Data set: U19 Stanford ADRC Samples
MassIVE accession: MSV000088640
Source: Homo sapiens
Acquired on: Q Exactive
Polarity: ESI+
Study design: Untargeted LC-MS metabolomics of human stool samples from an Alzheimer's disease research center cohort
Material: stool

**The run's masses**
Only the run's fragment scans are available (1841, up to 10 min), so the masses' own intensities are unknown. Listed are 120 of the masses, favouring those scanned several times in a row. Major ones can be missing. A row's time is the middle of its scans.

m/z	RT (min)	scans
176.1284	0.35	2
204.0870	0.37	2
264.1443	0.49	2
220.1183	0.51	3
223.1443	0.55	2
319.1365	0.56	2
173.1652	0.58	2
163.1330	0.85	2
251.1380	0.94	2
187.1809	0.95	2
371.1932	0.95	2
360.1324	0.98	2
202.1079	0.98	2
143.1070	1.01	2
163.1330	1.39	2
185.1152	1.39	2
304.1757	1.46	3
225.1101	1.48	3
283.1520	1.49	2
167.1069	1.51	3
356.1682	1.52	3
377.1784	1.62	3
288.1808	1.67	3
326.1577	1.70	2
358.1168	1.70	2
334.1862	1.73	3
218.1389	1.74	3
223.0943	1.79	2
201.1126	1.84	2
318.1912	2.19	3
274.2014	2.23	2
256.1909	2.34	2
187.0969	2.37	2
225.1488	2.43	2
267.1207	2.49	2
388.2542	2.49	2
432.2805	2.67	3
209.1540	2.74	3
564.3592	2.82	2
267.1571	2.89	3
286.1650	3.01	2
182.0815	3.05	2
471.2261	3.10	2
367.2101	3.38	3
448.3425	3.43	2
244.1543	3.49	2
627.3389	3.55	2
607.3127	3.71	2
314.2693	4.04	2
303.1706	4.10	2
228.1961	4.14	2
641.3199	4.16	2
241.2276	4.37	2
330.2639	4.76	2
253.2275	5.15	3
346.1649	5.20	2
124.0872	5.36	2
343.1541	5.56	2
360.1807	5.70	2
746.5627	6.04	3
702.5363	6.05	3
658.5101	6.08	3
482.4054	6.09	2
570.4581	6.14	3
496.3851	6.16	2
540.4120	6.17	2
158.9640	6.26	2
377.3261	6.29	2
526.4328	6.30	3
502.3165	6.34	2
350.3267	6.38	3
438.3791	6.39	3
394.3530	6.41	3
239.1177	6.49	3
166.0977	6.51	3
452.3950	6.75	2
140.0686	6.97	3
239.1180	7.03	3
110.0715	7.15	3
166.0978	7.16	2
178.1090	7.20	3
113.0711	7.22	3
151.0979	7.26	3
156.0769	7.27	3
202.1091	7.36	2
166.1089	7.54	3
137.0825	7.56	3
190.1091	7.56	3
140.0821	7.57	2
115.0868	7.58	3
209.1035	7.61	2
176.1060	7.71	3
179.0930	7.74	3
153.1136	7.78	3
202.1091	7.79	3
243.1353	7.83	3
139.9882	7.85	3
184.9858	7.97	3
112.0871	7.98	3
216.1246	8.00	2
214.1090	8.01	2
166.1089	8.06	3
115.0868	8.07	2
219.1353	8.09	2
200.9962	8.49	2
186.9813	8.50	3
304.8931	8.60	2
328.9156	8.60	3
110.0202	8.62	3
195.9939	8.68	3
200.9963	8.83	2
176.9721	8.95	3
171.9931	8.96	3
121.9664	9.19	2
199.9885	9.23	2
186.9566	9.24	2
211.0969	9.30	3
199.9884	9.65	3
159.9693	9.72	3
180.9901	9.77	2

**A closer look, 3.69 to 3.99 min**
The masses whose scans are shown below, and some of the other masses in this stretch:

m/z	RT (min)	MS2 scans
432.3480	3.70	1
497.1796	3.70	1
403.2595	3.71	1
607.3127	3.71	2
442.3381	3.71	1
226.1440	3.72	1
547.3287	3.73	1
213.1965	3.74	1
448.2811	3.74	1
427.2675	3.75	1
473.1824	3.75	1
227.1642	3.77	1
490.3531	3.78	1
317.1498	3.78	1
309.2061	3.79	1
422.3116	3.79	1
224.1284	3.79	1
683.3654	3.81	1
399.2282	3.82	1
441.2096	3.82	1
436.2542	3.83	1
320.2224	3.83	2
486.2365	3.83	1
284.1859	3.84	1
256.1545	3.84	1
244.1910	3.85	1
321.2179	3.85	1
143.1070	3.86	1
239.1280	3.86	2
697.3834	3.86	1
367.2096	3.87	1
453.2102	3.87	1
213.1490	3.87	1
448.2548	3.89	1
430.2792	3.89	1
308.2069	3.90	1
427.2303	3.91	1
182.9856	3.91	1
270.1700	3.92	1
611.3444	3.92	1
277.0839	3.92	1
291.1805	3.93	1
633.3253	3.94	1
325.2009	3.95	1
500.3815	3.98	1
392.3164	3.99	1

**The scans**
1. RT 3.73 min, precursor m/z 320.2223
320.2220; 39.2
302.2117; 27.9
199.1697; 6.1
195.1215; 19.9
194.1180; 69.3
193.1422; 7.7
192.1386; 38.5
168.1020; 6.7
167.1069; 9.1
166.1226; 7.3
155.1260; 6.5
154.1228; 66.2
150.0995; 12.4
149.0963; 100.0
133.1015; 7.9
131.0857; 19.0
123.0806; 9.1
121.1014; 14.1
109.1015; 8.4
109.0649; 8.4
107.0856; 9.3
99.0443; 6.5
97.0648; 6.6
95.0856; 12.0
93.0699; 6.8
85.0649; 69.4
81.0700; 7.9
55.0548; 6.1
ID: Ion formula C19H30NO3+; adduct and structure open.
Peak formulas, by exact mass: 320.2220 precursor | 302.2117 C19H28NO2+ | 199.1697 C12H23O2+ | 194.1180 C11H16NO2+ | 192.1386 C12H18NO+ | 168.1020 C9H14NO2+ | 167.1069 C10H15O2+ | 166.1226 C10H16NO+ | 154.1228 C9H16NO+ | 149.0963 C10H13O+ | 133.1015 C10H13+ | 131.0857 C10H11+ | 123.0806 C8H11O+ | 121.1014 C9H13+ | 109.1015 C8H13+ | 109.0649 C7H9O+ | 107.0856 C8H11+ | 99.0443 C5H7O2+ | 97.0648 C6H9O+ | 95.0856 C7H11+ | 93.0699 C7H9+ | 85.0649 C5H9O+ | 81.0700 C6H9+ | 55.0548 C4H7+

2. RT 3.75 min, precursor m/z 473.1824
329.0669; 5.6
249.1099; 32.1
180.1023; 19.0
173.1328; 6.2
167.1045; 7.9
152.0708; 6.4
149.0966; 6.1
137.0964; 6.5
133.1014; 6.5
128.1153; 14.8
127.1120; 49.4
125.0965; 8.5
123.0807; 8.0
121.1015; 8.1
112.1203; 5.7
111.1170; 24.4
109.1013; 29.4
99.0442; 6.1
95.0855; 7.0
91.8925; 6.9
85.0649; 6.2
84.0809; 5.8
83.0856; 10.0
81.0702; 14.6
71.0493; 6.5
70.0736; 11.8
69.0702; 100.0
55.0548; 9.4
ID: C20H34NaO9S+; most likely C20H34O9S as [M+Na]+. No structure assigned.
Peak formulas, by exact mass: 329.0669 C12H18NaO7S+ | 249.1099 C12H18NaO4+ | 173.1328 C13H17+ | 167.1045 C8H16NaO2+ | 149.0966 C10H13O+ | 137.0964 C9H13O+ | 133.1014 C10H13+ | 127.1120 C8H15O+ | 125.0965 C8H13O+ | 123.0807 C8H11O+ | 121.1015 C9H13+ | 111.1170 C8H15+ | 109.1013 C8H13+ | 99.0442 C5H7O2+ | 95.0855 C7H11+ | 85.0649 C5H9O+ | 83.0856 C6H11+ | 81.0702 C6H9+ | 71.0493 C4H7O+ | 69.0702 C5H9+ | 55.0548 C4H7+

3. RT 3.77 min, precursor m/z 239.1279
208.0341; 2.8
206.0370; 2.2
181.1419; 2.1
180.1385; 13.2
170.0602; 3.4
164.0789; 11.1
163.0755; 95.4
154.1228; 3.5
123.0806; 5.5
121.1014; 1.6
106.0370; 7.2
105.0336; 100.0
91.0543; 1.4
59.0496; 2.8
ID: C13H19O4+; most likely C13H18O4 as [M+H]+. No structure assigned.
Peak formulas, by exact mass: 163.0755 C10H11O2+ | 123.0806 C8H11O+ | 105.0336 C7H5O+
Possible structures for C13H18O4 [M+H]+ (probability): 2-[2-(2-methoxyethoxy)ethoxy]-1-phenylethanone, COCCOCCOCC(=O)c1ccccc1: 0.14 | 1-(2-hydroxypropoxy)propan-2-yl benzoate, CC(O)COCC(C)OC(=O)c1ccccc1: 0.09 | not listed: 0.77

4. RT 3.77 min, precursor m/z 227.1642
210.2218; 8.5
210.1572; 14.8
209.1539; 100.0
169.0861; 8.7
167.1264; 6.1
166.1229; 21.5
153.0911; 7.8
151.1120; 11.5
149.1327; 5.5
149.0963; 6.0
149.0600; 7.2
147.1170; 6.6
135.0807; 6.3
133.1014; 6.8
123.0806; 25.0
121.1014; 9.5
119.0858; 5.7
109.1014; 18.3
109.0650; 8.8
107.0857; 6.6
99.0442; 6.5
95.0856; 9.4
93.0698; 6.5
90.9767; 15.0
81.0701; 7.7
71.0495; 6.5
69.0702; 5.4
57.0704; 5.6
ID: Ion formula C13H23O3+; adduct and structure open.
Peak formulas, by exact mass: 209.1539 C13H21O2+ | 169.0861 C9H13O3+ | 153.0911 C9H13O2+ | 151.1120 C10H15O+ | 149.1327 C11H17+ | 149.0963 C10H13O+ | 147.1170 C11H15+ | 133.1014 C10H13+ | 123.0806 C8H11O+ | 121.1014 C9H13+ | 119.0858 C9H11+ | 109.1014 C8H13+ | 109.0650 C7H9O+ | 107.0857 C8H11+ | 99.0442 C5H7O2+ | 95.0856 C7H11+ | 93.0698 C7H9+ | 81.0701 C6H9+ | 71.0495 C4H7O+ | 69.0702 C5H9+ | 57.0704 C4H9+

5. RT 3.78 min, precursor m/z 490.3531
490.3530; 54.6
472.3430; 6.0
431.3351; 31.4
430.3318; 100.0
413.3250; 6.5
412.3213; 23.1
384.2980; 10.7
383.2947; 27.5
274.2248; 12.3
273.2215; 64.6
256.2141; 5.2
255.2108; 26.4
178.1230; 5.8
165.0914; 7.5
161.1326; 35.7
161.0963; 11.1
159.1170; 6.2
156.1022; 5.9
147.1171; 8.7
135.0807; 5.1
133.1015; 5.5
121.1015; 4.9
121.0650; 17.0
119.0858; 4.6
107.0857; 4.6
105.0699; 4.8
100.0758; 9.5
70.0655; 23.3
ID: Ion formula C29H48NO5+; adduct and structure open.
Peak formulas, by exact mass: 490.3530 precursor | 472.3430 C29H46NO4+ | 430.3318 C27H44NO3+ | 412.3213 C27H42NO2+ | 383.2947 C26H39O2+ | 273.2215 C19H29O+ | 255.2108 C19H27+ | 178.1230 C11H16NO+ | 165.0914 C10H13O2+ | 161.1326 C12H17+ | 161.0963 C11H13O+ | 159.1170 C12H15+ | 156.1022 C8H14NO2+ | 147.1171 C11H15+ | 135.0807 C9H11O+ | 133.1015 C10H13+ | 121.1015 C9H13+ | 121.0650 C8H9O+ | 119.0858 C9H11+ | 107.0857 C8H11+ | 105.0699 C8H9+ | 100.0758 C5H10NO+ | 70.0655 C4H8N+

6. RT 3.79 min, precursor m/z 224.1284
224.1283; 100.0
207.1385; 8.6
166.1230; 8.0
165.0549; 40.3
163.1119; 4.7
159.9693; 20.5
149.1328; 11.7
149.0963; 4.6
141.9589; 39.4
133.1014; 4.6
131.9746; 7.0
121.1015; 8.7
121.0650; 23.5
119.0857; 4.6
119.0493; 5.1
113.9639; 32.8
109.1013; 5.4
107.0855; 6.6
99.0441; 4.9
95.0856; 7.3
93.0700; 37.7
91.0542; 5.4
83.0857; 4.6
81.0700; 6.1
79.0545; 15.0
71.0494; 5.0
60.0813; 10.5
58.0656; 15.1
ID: Ion formula C12H18NO3+; adduct and structure open.
Peak formulas, by exact mass: 224.1283 precursor | 166.1230 C10H16NO+ | 165.0549 C9H9O3+ | 163.1119 C11H15O+ | 149.1328 C11H17+ | 149.0963 C10H13O+ | 133.1014 C10H13+ | 121.1015 C9H13+ | 121.0650 C8H9O+ | 119.0857 C9H11+ | 119.0493 C8H7O+ | 109.1013 C8H13+ | 107.0855 C8H11+ | 99.0441 C5H7O2+ | 95.0856 C7H11+ | 93.0700 C7H9+ | 91.0542 C7H7+ | 83.0857 C6H11+ | 81.0700 C6H9+ | 79.0545 C6H7+ | 71.0494 C4H7O+ | 60.0813 C3H10N+ | 58.0656 C3H8N+

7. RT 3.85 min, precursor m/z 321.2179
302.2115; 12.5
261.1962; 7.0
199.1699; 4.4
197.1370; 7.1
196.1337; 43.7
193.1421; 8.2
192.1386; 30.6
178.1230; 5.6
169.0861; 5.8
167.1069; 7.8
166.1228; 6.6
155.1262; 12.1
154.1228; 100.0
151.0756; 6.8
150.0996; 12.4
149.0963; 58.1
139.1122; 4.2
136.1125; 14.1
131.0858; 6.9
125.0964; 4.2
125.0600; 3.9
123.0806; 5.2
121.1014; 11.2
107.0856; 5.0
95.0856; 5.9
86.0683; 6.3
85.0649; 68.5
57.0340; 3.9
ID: Tentative composition C18H29N2O3+. A better scan would help confirm this.
Peak formulas, by exact mass: 261.1962 C16H25N2O+ | 199.1699 C12H23O2+ | 196.1337 C11H18NO2+ | 192.1386 C12H18NO+ | 178.1230 C11H16NO+ | 169.0861 C9H13O3+ | 167.1069 C10H15O2+ | 166.1228 C10H16NO+ | 154.1228 C9H16NO+ | 151.0756 C9H11O2+ | 149.0963 C10H13O+ | 139.1122 C9H15O+ | 136.1125 C9H14N+ | 131.0858 C10H11+ | 125.0964 C8H13O+ | 123.0806 C8H11O+ | 121.1014 C9H13+ | 107.0856 C8H11+ | 95.0856 C7H11+ | 85.0649 C5H9O+

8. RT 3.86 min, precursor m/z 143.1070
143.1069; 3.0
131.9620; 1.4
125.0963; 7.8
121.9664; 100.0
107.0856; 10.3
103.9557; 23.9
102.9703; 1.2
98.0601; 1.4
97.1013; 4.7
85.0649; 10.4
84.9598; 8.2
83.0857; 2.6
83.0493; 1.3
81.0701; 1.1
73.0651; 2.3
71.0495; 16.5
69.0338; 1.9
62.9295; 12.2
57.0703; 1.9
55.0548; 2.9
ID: Ion formula C8H15O2+; adduct and structure open. Some main peaks are unassigned, so the spectrum may be mixed.

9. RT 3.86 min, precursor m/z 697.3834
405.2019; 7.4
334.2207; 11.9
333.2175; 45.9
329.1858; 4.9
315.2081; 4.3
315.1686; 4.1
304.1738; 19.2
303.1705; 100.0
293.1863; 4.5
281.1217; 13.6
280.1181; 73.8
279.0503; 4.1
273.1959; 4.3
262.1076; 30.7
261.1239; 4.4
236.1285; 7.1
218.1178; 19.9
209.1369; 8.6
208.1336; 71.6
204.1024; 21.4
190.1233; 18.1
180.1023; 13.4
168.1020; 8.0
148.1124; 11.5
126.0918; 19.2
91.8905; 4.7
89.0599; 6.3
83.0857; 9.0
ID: Low-mass fragments fit 148.1124 C10H14N+, 126.0918 C7H12NO+, 89.0599 C4H9O2+, 83.0857 C6H11+.

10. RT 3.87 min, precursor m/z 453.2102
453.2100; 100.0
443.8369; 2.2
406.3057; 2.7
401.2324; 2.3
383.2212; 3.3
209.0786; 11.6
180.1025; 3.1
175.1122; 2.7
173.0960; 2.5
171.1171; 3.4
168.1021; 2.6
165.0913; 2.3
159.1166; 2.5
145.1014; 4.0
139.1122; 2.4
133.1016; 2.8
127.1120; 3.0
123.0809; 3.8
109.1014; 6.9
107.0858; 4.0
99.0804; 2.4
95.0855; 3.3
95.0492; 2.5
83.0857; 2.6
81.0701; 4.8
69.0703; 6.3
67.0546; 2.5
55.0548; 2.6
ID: Tentative composition C21H34NaO9+.
Peak formulas, by exact mass: 453.2100 precursor | 209.0786 C9H14NaO4+ | 175.1122 C12H15O+ | 173.0960 C12H13O+ | 171.1171 C13H15+ | 165.0913 C10H13O2+ | 159.1166 C12H15+ | 145.1014 C11H13+ | 139.1122 C9H15O+ | 133.1016 C10H13+ | 127.1120 C8H15O+ | 123.0809 C8H11O+ | 109.1014 C8H13+ | 107.0858 C8H11+ | 99.0804 C6H11O+ | 95.0855 C7H11+ | 95.0492 C6H7O+ | 83.0857 C6H11+ | 81.0701 C6H9+ | 69.0703 C5H9+ | 67.0546 C5H7+ | 55.0548 C4H7+

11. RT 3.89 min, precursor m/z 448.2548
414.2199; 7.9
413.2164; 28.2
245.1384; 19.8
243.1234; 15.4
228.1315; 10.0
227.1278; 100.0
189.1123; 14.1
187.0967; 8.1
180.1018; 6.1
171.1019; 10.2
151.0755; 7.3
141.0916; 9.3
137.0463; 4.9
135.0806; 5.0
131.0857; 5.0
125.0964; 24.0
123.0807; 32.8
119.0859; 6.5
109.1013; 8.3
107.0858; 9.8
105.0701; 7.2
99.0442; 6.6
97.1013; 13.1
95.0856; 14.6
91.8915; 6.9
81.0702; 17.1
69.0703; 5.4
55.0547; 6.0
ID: Tentative composition C21H38NO9+.
Peak formulas, by exact mass: 413.2164 C21H33O8+ | 245.1384 C12H21O5+ | 243.1234 C12H19O5+ | 227.1278 C12H19O4+ | 189.1123 C9H17O4+ | 187.0967 C9H15O4+ | 180.1018 C10H14NO2+ | 171.1019 C9H15O3+ | 151.0755 C9H11O2+ | 141.0916 C8H13O2+ | 135.0806 C9H11O+ | 131.0857 C10H11+ | 125.0964 C8H13O+ | 123.0807 C8H11O+ | 119.0859 C9H11+ | 109.1013 C8H13+ | 107.0858 C8H11+ | 105.0701 C8H9+ | 99.0442 C5H7O2+ | 97.1013 C7H13+ | 95.0856 C7H11+ | 81.0702 C6H9+ | 69.0703 C5H9+ | 55.0547 C4H7+

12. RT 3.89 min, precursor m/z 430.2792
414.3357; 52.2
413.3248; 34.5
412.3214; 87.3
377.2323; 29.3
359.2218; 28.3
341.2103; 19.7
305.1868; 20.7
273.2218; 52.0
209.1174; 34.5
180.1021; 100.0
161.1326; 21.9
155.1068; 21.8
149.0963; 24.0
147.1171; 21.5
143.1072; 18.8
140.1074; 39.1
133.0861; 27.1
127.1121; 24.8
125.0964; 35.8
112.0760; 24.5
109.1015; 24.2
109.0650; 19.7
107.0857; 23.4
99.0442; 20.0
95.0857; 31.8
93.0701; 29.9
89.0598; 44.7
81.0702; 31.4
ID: Tentative composition C22H40NO7+. A better scan would help confirm this.
Peak formulas, by exact mass: 377.2323 C22H33O5+ | 359.2218 C22H31O4+ | 341.2103 C22H29O3+ | 273.2218 C19H29O+ | 209.1174 C12H17O3+ | 180.1021 C10H14NO2+ | 161.1326 C12H17+ | 155.1068 C9H15O2+ | 149.0963 C10H13O+ | 147.1171 C11H15+ | 143.1072 C8H15O2+ | 133.0861 C6H13O3+ | 127.1121 C8H15O+ | 125.0964 C8H13O+ | 109.1015 C8H13+ | 109.0650 C7H9O+ | 107.0857 C8H11+ | 99.0442 C5H7O2+ | 95.0857 C7H11+ | 93.0701 C7H9+ | 89.0598 C4H9O2+ | 81.0702 C6H9+

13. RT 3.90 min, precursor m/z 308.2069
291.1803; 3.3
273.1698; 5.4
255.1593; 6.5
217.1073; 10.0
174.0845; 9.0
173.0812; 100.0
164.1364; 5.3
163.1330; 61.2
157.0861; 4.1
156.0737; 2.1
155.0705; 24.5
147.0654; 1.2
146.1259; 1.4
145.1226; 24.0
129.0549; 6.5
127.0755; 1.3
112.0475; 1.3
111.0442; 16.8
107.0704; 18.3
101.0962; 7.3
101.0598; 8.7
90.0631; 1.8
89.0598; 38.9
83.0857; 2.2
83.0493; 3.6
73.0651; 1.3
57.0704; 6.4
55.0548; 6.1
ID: Ion formula C14H30NO6+; adduct and structure open.
Peak formulas, by exact mass: 273.1698 C14H25O5+ | 255.1593 C14H23O4+ | 163.1330 C8H19O3+ | 157.0861 C8H13O3+ | 155.0705 C8H11O3+ | 145.1226 C8H17O2+ | 129.0549 C6H9O3+ | 111.0442 C6H7O2+ | 107.0704 C4H11O3+ | 101.0962 C6H13O+ | 101.0598 C5H9O2+ | 89.0598 C4H9O2+ | 57.0704 C4H9+ | 55.0548 C4H7+

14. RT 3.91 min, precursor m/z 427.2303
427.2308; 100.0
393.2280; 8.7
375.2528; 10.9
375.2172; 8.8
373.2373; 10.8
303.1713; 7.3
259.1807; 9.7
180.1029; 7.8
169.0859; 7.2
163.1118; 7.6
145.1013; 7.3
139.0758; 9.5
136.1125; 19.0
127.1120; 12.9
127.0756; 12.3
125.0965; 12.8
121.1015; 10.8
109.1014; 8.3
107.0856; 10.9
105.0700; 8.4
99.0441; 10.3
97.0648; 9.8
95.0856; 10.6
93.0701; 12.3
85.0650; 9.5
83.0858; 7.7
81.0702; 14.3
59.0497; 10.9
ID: Tentative composition C20H36NaO8+. A better scan would help confirm this.
Peak formulas, by exact mass: 427.2308 precursor | 169.0859 C9H13O3+ | 163.1118 C11H15O+ | 145.1013 C11H13+ | 139.0758 C8H11O2+ | 127.1120 C8H15O+ | 127.0756 C7H11O2+ | 125.0965 C8H13O+ | 121.1015 C9H13+ | 109.1014 C8H13+ | 107.0856 C8H11+ | 105.0700 C8H9+ | 99.0441 C5H7O2+ | 97.0648 C6H9O+ | 95.0856 C7H11+ | 93.0701 C7H9+ | 85.0650 C5H9O+ | 83.0858 C6H11+ | 81.0702 C6H9+ | 59.0497 C3H7O+

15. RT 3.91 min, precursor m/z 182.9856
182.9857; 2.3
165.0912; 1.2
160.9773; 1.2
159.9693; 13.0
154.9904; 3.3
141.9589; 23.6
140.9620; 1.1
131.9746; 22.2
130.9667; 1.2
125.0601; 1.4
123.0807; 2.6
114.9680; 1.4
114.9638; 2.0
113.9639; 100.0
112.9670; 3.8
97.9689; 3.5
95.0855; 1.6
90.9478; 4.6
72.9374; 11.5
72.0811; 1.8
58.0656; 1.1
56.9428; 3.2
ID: Reads as inorganic or metal-containing ion.

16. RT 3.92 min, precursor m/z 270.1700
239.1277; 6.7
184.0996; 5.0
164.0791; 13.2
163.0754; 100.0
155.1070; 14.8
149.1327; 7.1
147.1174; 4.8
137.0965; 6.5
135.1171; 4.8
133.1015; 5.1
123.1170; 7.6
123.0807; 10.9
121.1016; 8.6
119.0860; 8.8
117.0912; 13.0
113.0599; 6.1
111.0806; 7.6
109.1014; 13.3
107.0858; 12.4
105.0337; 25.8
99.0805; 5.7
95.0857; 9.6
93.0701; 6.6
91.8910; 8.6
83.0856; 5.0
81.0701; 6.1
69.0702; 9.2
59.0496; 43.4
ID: Ranked ion formulas (unconfirmed): C14H24NO4+, score 0.74. If C14H24NO4+: assigned product ions: 239.1277 C13H19O4+, 155.1070 C9H15O2+, 149.1327 C11H17+, 147.1174 C11H15+, 137.0965 C9H13O+, 135.1171 C10H15+, 133.1015 C10H13+, 123.1170 C9H15+, 123.0807 C8H11O+, 121.1016 C9H13+, 119.0860 C9H11+, 117.0912 C6H13O2+, 113.0599 C6H9O2+, 111.0806 C7H11O+, 109.1014 C8H13+, 107.0858 C8H11+, 105.0337 C7H5O+, 99.0805 C6H11O+, 95.0857 C7H11+, 93.0701 C7H9+, 83.0856 C6H11+, 81.0701 C6H9+, 69.0702 C5H9+, 59.0496 C3H7O+.

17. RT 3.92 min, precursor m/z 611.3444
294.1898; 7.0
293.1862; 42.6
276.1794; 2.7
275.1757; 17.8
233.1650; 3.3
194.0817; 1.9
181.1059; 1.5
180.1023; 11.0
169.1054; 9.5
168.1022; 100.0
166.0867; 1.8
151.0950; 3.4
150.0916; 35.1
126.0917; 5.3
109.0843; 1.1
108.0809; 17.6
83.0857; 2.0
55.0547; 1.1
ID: Tentative composition C33H47N4O7+.
Peak formulas, by exact mass: 293.1862 C16H25N2O3+ | 275.1757 C16H23N2O2+ | 180.1023 C10H14NO2+ | 168.1022 C9H14NO2+ | 150.0916 C9H12NO+ | 126.0917 C7H12NO+ | 108.0809 C7H10N+

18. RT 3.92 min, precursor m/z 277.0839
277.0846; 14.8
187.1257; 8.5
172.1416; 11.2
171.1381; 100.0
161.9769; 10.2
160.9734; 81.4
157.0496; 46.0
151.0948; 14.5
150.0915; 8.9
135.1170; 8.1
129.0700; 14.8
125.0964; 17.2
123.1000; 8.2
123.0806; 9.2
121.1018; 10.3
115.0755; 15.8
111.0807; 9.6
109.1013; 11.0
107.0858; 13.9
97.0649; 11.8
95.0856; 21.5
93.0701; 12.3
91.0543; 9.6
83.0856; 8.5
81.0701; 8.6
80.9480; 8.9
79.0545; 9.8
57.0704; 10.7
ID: Appears at about the same time as scan 3, and the two masses fit one molecule, C13H18O4, as [M+H]+ there and [M+K]+ here. The ion is then C13H18KO4+.

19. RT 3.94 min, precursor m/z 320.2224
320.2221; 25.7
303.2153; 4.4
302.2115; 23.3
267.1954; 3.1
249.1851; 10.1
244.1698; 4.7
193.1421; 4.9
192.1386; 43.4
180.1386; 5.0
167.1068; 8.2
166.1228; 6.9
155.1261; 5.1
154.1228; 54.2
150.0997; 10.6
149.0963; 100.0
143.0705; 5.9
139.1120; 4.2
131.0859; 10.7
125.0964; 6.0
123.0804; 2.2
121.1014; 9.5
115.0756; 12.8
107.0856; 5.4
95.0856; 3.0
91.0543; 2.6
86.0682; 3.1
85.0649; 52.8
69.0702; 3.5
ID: Ion formula C19H30NO3+; adduct and structure open.
Peak formulas, by exact mass: 320.2221 precursor | 302.2115 C19H28NO2+ | 249.1851 C16H25O2+ | 244.1698 C16H22NO+ | 192.1386 C12H18NO+ | 180.1386 C11H18NO+ | 167.1068 C10H15O2+ | 166.1228 C10H16NO+ | 154.1228 C9H16NO+ | 149.0963 C10H13O+ | 143.0705 C7H11O3+ | 139.1120 C9H15O+ | 131.0859 C10H11+ | 125.0964 C8H13O+ | 121.1014 C9H13+ | 115.0756 C6H11O2+ | 107.0856 C8H11+ | 85.0649 C5H9O+

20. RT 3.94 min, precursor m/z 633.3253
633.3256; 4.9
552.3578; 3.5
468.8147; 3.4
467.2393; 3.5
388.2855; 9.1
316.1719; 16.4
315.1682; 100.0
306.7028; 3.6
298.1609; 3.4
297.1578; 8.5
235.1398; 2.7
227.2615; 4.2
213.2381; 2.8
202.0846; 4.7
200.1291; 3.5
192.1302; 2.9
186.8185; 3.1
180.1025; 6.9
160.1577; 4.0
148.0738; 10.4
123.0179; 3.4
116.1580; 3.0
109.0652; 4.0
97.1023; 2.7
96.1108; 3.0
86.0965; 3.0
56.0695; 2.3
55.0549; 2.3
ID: C33H46N4NaO7+; most likely C33H46N4O7 as [M+Na]+. No structure assigned. Likely class: Tetrapyrroles and derivatives. This ion alone may not settle the call.
Peak formulas, by exact mass: 633.3256 precursor | 388.2855 C24H38NO3+ | 315.1682 C16H24N2NaO3+ | 297.1578 C16H22N2NaO2+ | 202.0846 C10H13NNaO2+ | 180.1025 C10H14NO2+ | 148.0738 C7H11NNaO+ | 109.0652 C7H9O+

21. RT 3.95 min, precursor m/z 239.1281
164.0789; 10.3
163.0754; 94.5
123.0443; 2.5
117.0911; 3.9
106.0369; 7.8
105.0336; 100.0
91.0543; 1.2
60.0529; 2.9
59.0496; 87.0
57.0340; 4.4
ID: C13H19O4+; most likely C13H18O4 as [M+H]+. No structure assigned.
Peak formulas, by exact mass: 163.0754 C10H11O2+ | 105.0336 C7H5O+ | 59.0496 C3H7O+ | 57.0340 C3H5O+
Possible structures for C13H18O4 [M+H]+ (probability): 1-(1-hydroxypropan-2-yloxy)propan-2-yl benzoate, CC(CO)OCC(C)OC(=O)c1ccccc1: 0.05 | 3-(3-hydroxypropoxy)propyl benzoate, O=C(OCCCOCCCO)c1ccccc1: 0.04 | 1-(2-hydroxypropoxy)propan-2-yl benzoate, CC(O)COCC(C)OC(=O)c1ccccc1: 0.03 | not listed: 0.88

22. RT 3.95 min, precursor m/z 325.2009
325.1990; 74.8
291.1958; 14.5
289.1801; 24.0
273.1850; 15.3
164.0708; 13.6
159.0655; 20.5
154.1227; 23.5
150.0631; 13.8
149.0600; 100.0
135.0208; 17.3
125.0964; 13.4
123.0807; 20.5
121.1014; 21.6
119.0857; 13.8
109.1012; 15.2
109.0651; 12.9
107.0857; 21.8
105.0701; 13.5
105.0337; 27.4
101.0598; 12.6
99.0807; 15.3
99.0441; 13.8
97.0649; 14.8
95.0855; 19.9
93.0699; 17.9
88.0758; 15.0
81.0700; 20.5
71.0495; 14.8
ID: Precursor loses 2 H2O to 289.1801. Low-mass fragments fit 159.0655 C7H11O4+, 154.1227 C9H16NO+, 125.0964 C8H13O+, 123.0807 C8H11O+, 121.1014 C9H13+, 119.0857 C9H11+, 109.1012 C8H13+, 109.0651 C7H9O+, 107.0857 C8H11+, 105.0701 C8H9+, 101.0598 C5H9O2+, 99.0807 C6H11O+, 99.0441 C5H7O2+, 97.0649 C6H9O+, 95.0855 C7H11+, 93.0699 C7H9+, 88.0758 C4H10NO+, 81.0700 C6H9+, 71.0495 C4H7O+.

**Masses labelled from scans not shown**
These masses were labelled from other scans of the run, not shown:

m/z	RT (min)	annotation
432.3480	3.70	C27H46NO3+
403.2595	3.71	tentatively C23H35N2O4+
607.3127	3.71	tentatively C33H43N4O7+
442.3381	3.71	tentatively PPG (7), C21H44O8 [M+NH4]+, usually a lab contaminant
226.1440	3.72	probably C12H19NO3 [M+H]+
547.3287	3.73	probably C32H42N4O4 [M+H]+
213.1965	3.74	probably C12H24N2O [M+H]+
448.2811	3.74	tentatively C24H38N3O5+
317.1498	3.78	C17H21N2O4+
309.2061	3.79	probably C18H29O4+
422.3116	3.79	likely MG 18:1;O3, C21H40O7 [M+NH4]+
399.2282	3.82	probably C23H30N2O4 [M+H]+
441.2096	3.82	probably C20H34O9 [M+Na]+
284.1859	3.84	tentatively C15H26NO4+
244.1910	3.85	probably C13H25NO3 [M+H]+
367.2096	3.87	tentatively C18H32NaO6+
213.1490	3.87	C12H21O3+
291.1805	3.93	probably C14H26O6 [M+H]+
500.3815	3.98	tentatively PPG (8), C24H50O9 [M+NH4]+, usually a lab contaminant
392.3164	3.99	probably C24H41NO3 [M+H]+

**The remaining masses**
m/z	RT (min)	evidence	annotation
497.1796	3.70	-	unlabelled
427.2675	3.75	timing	probably [M+Na]+ of the molecule that gives 422.3116 (likely MG 18:1;O3)
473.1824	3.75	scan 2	probably C20H34O9S [M+Na]+
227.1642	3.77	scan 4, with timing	probably [M+H-NH3]+ of the molecule that gives 244.1910 (C13H25NO3)
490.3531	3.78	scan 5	C29H48NO5+
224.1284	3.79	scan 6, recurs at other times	C12H18NO3+ (perhaps background, or a peak's tail)
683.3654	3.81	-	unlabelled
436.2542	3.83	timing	probably [M+NH4]+ of the molecule that gives 441.2096 (C20H34O9)
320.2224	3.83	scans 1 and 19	C19H30NO3+
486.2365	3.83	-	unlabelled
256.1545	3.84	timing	probably [M+NH4]+ of the molecule that gives 239.1280 (C13H18O4)
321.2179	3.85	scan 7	tentatively C18H29N2O3+
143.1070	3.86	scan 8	probably C8H15O2+ (the spectrum may be mixed)
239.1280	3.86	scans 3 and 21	probably C13H18O4 [M+H]+
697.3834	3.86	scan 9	unlabelled
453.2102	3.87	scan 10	tentatively C21H34NaO9+
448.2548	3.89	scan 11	tentatively C21H38NO9+
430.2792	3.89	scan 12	tentatively C22H40NO7+
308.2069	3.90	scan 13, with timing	probably [M+NH4]+ of the molecule that gives 291.1805 (C14H26O6)
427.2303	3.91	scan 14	tentatively C20H36NaO8+
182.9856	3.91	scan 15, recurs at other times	probably an inorganic or metal-containing ion (perhaps background, or a peak's tail)
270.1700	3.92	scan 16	unlabelled
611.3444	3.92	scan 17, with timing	probably [M+H]+ of the molecule that gives 633.3253 (C33H46N4O7)
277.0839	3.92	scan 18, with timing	probably [M+K]+ of the molecule that gives 239.1280 (C13H18O4)
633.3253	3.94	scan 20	probably C33H46N4O7 [M+Na]+
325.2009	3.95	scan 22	unlabelled

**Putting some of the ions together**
- At 3.79 min, 2 masses probably come from one molecule, likely MG 18:1;O3 (C21H40O7): 422.3116 [M+NH4]+ and 427.2675 [M+Na]+.
- At 3.82 min, 2 masses probably come from one molecule, C20H34O9: 441.2096 [M+Na]+ and 436.2542 [M+NH4]+.
- At 3.85 min, 2 masses probably come from one molecule, C13H25NO3: 244.1910 [M+H]+ and 227.1642 [M+H-NH3]+.
- At 3.86 min, 3 masses probably come from one molecule, C13H18O4: 239.1280 [M+H]+, 256.1545 [M+NH4]+ and 277.0839 [M+K]+.
- At 3.93 min, 2 masses probably come from one molecule, C14H26O6: 291.1805 [M+H]+ and 308.2069 [M+NH4]+.
- At 3.94 min, 2 masses probably come from one molecule, C33H46N4O7: 633.3253 [M+Na]+ and 611.3444 [M+H]+.